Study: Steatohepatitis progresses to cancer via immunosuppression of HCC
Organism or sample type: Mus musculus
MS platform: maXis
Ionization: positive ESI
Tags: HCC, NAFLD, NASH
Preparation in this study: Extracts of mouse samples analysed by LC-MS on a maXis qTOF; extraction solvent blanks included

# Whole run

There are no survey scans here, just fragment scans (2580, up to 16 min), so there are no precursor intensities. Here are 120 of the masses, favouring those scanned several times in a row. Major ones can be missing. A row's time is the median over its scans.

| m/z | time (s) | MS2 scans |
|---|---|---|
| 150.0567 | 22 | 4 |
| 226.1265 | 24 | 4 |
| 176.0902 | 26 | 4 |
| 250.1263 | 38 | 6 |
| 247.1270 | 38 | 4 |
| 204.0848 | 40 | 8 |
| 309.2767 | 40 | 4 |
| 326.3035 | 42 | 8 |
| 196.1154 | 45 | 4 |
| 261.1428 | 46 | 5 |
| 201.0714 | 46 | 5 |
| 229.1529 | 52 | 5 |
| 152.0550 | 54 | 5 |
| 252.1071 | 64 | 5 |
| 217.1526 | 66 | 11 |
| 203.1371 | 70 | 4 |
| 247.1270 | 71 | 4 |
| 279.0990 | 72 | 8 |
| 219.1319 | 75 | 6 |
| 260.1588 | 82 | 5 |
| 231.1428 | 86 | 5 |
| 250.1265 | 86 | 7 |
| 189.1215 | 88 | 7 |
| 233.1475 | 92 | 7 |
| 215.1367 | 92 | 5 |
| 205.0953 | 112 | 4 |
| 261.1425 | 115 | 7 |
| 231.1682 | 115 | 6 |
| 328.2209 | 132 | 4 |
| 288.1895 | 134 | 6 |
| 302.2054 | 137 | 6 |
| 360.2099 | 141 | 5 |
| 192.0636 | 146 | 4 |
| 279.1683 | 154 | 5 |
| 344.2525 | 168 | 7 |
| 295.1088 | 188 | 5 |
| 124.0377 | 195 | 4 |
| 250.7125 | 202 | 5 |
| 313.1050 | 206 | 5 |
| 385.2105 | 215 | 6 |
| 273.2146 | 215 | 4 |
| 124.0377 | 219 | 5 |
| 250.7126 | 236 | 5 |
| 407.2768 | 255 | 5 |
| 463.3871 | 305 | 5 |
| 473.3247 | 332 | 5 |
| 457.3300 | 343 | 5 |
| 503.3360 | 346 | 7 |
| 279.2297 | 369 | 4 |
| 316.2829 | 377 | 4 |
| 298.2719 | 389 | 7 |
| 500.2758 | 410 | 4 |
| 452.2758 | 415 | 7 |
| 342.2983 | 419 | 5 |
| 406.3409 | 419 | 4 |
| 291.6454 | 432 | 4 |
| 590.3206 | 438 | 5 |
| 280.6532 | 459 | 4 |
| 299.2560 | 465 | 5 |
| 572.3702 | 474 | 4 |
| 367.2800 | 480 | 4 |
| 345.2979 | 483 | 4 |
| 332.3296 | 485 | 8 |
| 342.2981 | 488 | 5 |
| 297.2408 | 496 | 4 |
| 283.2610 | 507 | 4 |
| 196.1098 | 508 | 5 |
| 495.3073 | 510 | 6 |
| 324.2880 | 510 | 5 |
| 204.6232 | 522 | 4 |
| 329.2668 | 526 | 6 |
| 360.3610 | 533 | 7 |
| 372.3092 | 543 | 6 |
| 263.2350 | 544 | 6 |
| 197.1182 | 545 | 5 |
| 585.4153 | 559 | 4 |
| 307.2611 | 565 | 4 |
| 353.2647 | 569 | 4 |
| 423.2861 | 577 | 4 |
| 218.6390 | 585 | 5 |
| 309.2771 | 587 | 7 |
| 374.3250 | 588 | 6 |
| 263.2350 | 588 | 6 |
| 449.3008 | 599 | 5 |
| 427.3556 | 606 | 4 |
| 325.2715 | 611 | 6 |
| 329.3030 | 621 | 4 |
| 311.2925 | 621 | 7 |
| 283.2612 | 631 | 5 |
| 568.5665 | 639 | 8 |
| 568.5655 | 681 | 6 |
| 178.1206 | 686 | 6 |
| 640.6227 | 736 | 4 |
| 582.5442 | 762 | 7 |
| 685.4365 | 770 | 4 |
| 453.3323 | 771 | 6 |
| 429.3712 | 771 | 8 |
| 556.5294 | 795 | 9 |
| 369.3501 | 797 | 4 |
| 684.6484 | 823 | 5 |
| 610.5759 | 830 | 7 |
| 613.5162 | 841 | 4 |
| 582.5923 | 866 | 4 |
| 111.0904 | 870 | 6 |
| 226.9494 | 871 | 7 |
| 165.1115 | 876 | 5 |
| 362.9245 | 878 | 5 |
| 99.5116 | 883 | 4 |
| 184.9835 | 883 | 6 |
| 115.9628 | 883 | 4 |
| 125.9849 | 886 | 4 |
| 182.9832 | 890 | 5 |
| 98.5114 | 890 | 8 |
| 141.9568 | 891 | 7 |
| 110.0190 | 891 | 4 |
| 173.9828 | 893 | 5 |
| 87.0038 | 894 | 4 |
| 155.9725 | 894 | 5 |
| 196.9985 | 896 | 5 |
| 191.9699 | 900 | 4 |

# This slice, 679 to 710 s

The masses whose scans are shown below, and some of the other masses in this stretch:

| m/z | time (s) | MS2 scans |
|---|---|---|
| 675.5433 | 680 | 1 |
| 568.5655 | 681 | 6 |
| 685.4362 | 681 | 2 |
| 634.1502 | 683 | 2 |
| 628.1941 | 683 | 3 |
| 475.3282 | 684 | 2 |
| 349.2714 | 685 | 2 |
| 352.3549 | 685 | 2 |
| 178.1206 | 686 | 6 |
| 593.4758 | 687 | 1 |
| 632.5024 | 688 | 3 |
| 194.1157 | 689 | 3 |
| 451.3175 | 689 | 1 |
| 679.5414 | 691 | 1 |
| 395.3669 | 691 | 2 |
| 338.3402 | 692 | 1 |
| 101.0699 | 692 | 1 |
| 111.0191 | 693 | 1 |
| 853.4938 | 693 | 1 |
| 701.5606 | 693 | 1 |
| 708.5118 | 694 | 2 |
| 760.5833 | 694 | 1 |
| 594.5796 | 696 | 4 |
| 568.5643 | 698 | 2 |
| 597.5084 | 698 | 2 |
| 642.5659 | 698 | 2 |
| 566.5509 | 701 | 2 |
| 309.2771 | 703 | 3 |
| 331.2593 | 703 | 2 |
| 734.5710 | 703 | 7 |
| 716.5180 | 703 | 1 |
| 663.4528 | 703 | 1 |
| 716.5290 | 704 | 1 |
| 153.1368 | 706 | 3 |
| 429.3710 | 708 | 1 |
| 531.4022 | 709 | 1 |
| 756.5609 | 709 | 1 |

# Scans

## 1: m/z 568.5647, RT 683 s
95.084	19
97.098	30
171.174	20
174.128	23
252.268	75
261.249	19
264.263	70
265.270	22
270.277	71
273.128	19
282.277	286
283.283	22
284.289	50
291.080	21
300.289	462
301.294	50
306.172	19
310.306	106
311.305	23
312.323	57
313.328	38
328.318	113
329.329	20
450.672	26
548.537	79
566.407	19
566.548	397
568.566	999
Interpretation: Probably Cer 36:0;O2, C36H73NO3, as [M+H]+. Confidence 0.71.
Fragment ions: 95.084: C7H11+; 171.174: C11H23O+; 252.268: C17H34N+; 270.277: C17H36NO+; 282.277: C18H36NO+; 300.289: C18H38NO2+; 310.306: C20H40NO+; 312.323: C20H42NO+; 328.318: C20H42NO2+; 568.566: C36H74NO3+ precursor

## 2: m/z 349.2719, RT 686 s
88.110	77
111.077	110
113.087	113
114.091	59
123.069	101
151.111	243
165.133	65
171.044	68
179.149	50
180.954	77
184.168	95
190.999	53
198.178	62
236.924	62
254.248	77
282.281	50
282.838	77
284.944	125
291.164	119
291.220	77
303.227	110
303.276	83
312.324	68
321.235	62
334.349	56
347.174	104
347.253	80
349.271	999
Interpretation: Ion formula probably C22H37O3+.

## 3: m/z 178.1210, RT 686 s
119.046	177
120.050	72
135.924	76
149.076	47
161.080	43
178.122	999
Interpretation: Ion formula probably C11H16NO+. This scan alone may not settle the call.

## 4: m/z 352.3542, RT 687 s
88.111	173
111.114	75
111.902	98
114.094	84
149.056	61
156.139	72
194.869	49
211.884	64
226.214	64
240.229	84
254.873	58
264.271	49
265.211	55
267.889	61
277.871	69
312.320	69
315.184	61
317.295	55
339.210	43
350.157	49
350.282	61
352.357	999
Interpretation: Ion formula probably C23H46NO+. This scan alone may not settle the call.

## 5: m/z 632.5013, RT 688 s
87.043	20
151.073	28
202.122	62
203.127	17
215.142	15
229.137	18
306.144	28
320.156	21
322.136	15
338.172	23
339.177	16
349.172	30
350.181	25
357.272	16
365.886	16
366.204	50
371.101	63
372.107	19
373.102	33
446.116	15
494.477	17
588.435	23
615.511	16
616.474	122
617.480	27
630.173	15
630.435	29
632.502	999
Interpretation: Small ions: 87.043 C4H7O2+.

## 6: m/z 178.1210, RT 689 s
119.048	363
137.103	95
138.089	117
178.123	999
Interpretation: Ion formula probably C11H16NO+. Confidence 0.62.
Fragment ions: 119.048: C8H7O+ (loss of C3H9N); 138.089: C8H12NO+ (loss of C3H4); 178.123: C11H16NO+ precursor

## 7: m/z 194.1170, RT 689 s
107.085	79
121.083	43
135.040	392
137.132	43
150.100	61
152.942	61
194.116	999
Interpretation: Ion formula probably C11H16NO2+.

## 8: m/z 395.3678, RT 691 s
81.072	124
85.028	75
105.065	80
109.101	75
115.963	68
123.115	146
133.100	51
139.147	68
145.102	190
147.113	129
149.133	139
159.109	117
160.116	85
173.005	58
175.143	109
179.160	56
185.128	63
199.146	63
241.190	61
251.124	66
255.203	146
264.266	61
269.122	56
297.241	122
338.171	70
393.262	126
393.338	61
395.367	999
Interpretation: Ion formula probably C29H47+. This scan alone may not settle the call.

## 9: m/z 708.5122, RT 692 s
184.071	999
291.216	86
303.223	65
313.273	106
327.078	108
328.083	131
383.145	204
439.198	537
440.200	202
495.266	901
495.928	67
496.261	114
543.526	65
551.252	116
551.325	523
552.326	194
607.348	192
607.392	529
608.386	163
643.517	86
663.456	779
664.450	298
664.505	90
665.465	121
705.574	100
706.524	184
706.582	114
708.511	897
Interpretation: Tentative formulas, best first: C37H75NO9P+ 0.30. Neutral losses: C2H7N to 663.456.

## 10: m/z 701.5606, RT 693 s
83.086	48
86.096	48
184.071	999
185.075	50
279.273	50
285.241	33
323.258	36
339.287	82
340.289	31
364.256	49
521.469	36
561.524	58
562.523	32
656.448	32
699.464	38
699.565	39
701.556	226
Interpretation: Probably SM 34:2;O2, C39H77N2O6P, as [M+H]+. Confidence 0.75.
Fragment ions: 83.086: C6H11+; 86.096: C5H12N+; 184.071: C5H15NO4P+; 364.256: C18H39NO4P+; 701.556: C39H78N2O6P+ precursor

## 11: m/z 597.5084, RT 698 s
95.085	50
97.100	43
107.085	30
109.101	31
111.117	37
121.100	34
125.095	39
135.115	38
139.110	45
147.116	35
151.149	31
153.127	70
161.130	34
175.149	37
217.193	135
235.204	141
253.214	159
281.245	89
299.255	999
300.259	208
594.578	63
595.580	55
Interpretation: Ion formula probably C36H69O6+. Confidence 0.81.
Fragment ions: 95.085: C7H11+; 97.100: C7H13+; 139.110: C9H15O+; 153.127: C10H17O+; 217.193: C16H25+; 235.204: C16H27O+; 253.214: C16H29O2+; 281.245: C18H33O2+; 299.255: C18H35O3+

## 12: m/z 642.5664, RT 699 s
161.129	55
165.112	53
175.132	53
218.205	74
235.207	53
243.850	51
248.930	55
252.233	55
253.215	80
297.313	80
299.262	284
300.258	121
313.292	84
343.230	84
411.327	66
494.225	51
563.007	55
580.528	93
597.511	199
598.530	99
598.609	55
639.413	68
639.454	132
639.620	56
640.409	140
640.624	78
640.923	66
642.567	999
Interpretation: Ion formula probably C38H76NO6+. This scan alone may not settle the call.

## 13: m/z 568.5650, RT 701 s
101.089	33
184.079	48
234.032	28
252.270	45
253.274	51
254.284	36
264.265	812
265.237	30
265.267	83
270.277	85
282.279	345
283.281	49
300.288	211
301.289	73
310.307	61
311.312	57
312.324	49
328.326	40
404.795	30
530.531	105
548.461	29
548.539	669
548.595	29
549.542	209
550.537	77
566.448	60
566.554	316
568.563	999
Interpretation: A weak lead: Cer 36:0;O2, C36H73NO3, [M+H]+. Confidence 0.70.
Fragment ions: 254.284: C17H36N+; 264.265: C18H34N+; 270.277: C17H36NO+; 282.279: C18H36NO+; 300.288: C18H38NO2+; 310.307: C20H40NO+; 312.324: C20H42NO+; 568.563: C36H74NO3+ precursor

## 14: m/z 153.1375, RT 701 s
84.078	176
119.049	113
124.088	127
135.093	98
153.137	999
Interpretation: Ion formula probably C9H17N2+. This scan alone may not settle the call.

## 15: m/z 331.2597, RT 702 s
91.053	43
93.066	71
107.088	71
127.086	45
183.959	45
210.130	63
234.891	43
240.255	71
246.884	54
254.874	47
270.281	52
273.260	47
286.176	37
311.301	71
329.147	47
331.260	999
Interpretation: Ion formula probably C22H35O2+. This scan alone may not settle the call.

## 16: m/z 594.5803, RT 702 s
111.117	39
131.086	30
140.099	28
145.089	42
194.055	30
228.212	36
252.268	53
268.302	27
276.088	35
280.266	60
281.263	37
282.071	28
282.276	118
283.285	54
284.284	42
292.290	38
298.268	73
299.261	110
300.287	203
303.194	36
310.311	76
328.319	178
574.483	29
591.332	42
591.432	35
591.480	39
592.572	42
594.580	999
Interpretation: Tentative formulas, best first: C38H76NO3+ 0.55. The first would be C38H75NO3 as [M+H]+. Assuming C38H76NO3+: fragments: 328.319 C20H42NO2+, 300.287 C18H38NO2+, 282.276 C18H36NO+, 252.268 C17H34N+, 131.086 C10H11+, 111.117 C8H15+.

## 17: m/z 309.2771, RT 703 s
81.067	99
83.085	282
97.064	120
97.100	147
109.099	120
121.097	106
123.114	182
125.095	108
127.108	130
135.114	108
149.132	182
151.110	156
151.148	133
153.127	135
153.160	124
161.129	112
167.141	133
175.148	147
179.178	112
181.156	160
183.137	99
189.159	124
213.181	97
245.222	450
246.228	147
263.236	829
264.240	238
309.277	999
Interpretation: A weak lead: FA 18:2 ethyl ester, C20H36O2, [M+H]+. Confidence 0.50.
Fragment ions: 83.085: C6H11+; 97.064: C6H9O+; 97.100: C7H13+; 109.099: C8H13+; 125.095: C8H13O+; 135.114: C10H15+; 149.132: C11H17+; 151.110: C10H15O+; 151.148: C11H19+; 153.127: C10H17O+; 167.141: C11H19O+; 179.178: C13H23+; 181.156: C12H21O+; 183.137: C11H19O2+; 245.222: C18H29+; 263.236: C18H31O+ (loss of C2H6O); 309.277: C20H37O2+ precursor

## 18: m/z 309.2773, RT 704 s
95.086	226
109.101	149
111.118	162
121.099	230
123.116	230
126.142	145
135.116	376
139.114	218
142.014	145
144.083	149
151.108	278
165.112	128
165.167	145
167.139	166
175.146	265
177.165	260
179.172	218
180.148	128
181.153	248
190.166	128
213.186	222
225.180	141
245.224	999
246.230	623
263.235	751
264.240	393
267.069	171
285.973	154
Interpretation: Tentative formulas, best first: C20H37O2+ 0.62. The first would be C20H36O2 as [M+H]+. Assuming C20H37O2+: assigned product ions: 263.235 C18H31O+, 245.224 C18H29+, 135.116 C10H15+, 123.116 C9H15+, 121.099 C9H13+, 109.101 C8H13+, 95.086 C7H11+. Neutral losses: C2H6O to 263.235.

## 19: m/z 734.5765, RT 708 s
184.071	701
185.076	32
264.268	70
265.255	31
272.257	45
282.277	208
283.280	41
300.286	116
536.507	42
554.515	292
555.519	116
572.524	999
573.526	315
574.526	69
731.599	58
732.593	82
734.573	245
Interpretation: Neutral losses: C6H10O5 to 572.524, C6H12O6 to 554.515.

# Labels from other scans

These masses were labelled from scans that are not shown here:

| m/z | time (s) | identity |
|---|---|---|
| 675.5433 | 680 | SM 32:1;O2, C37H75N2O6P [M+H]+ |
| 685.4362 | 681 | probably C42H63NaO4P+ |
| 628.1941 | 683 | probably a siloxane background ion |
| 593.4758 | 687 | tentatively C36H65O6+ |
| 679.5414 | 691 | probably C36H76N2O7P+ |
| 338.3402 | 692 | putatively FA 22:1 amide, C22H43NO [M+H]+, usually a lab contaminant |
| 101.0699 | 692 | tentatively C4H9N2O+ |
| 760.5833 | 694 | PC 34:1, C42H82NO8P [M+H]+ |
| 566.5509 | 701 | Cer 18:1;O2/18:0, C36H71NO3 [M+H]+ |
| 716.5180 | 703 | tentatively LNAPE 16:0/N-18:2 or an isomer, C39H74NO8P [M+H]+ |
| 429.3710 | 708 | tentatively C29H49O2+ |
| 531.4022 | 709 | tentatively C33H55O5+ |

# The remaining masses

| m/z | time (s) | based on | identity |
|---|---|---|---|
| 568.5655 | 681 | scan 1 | likely Cer 36:0;O2, C36H73NO3 [M+H]+ |
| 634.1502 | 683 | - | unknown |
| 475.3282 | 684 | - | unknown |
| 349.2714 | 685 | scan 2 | tentatively C22H37O3+ |
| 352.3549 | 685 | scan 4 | tentatively C23H46NO+ |
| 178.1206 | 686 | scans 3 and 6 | tentatively C11H16NO+ |
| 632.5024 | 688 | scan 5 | unknown |
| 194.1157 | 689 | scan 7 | tentatively C11H16NO2+ |
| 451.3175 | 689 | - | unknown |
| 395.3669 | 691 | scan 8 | tentatively C29H47+ |
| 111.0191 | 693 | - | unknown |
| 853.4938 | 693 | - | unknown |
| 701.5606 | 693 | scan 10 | likely SM 34:2;O2, C39H77N2O6P [M+H]+ |
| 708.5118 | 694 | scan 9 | unknown |
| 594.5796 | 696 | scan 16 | unknown |
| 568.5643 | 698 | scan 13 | tentatively Cer 36:0;O2, C36H73NO3 [M+H]+ |
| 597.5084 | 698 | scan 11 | tentatively C36H69O6+ |
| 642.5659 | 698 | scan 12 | tentatively C38H76NO6+ |
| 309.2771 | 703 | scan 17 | tentatively FA 18:2 ethyl ester, C20H36O2 [M+H]+ |
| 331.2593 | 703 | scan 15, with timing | tentatively C22H35O2+, though it may just be [M+Na]+ of the molecule that gives 309.2771 (tentatively FA 18:2 ethyl ester) |
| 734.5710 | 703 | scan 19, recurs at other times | unknown (perhaps background, or a peak's tail) |
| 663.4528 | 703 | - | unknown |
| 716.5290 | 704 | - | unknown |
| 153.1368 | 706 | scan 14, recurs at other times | tentatively C9H17N2+ (perhaps background, or a peak's tail) |
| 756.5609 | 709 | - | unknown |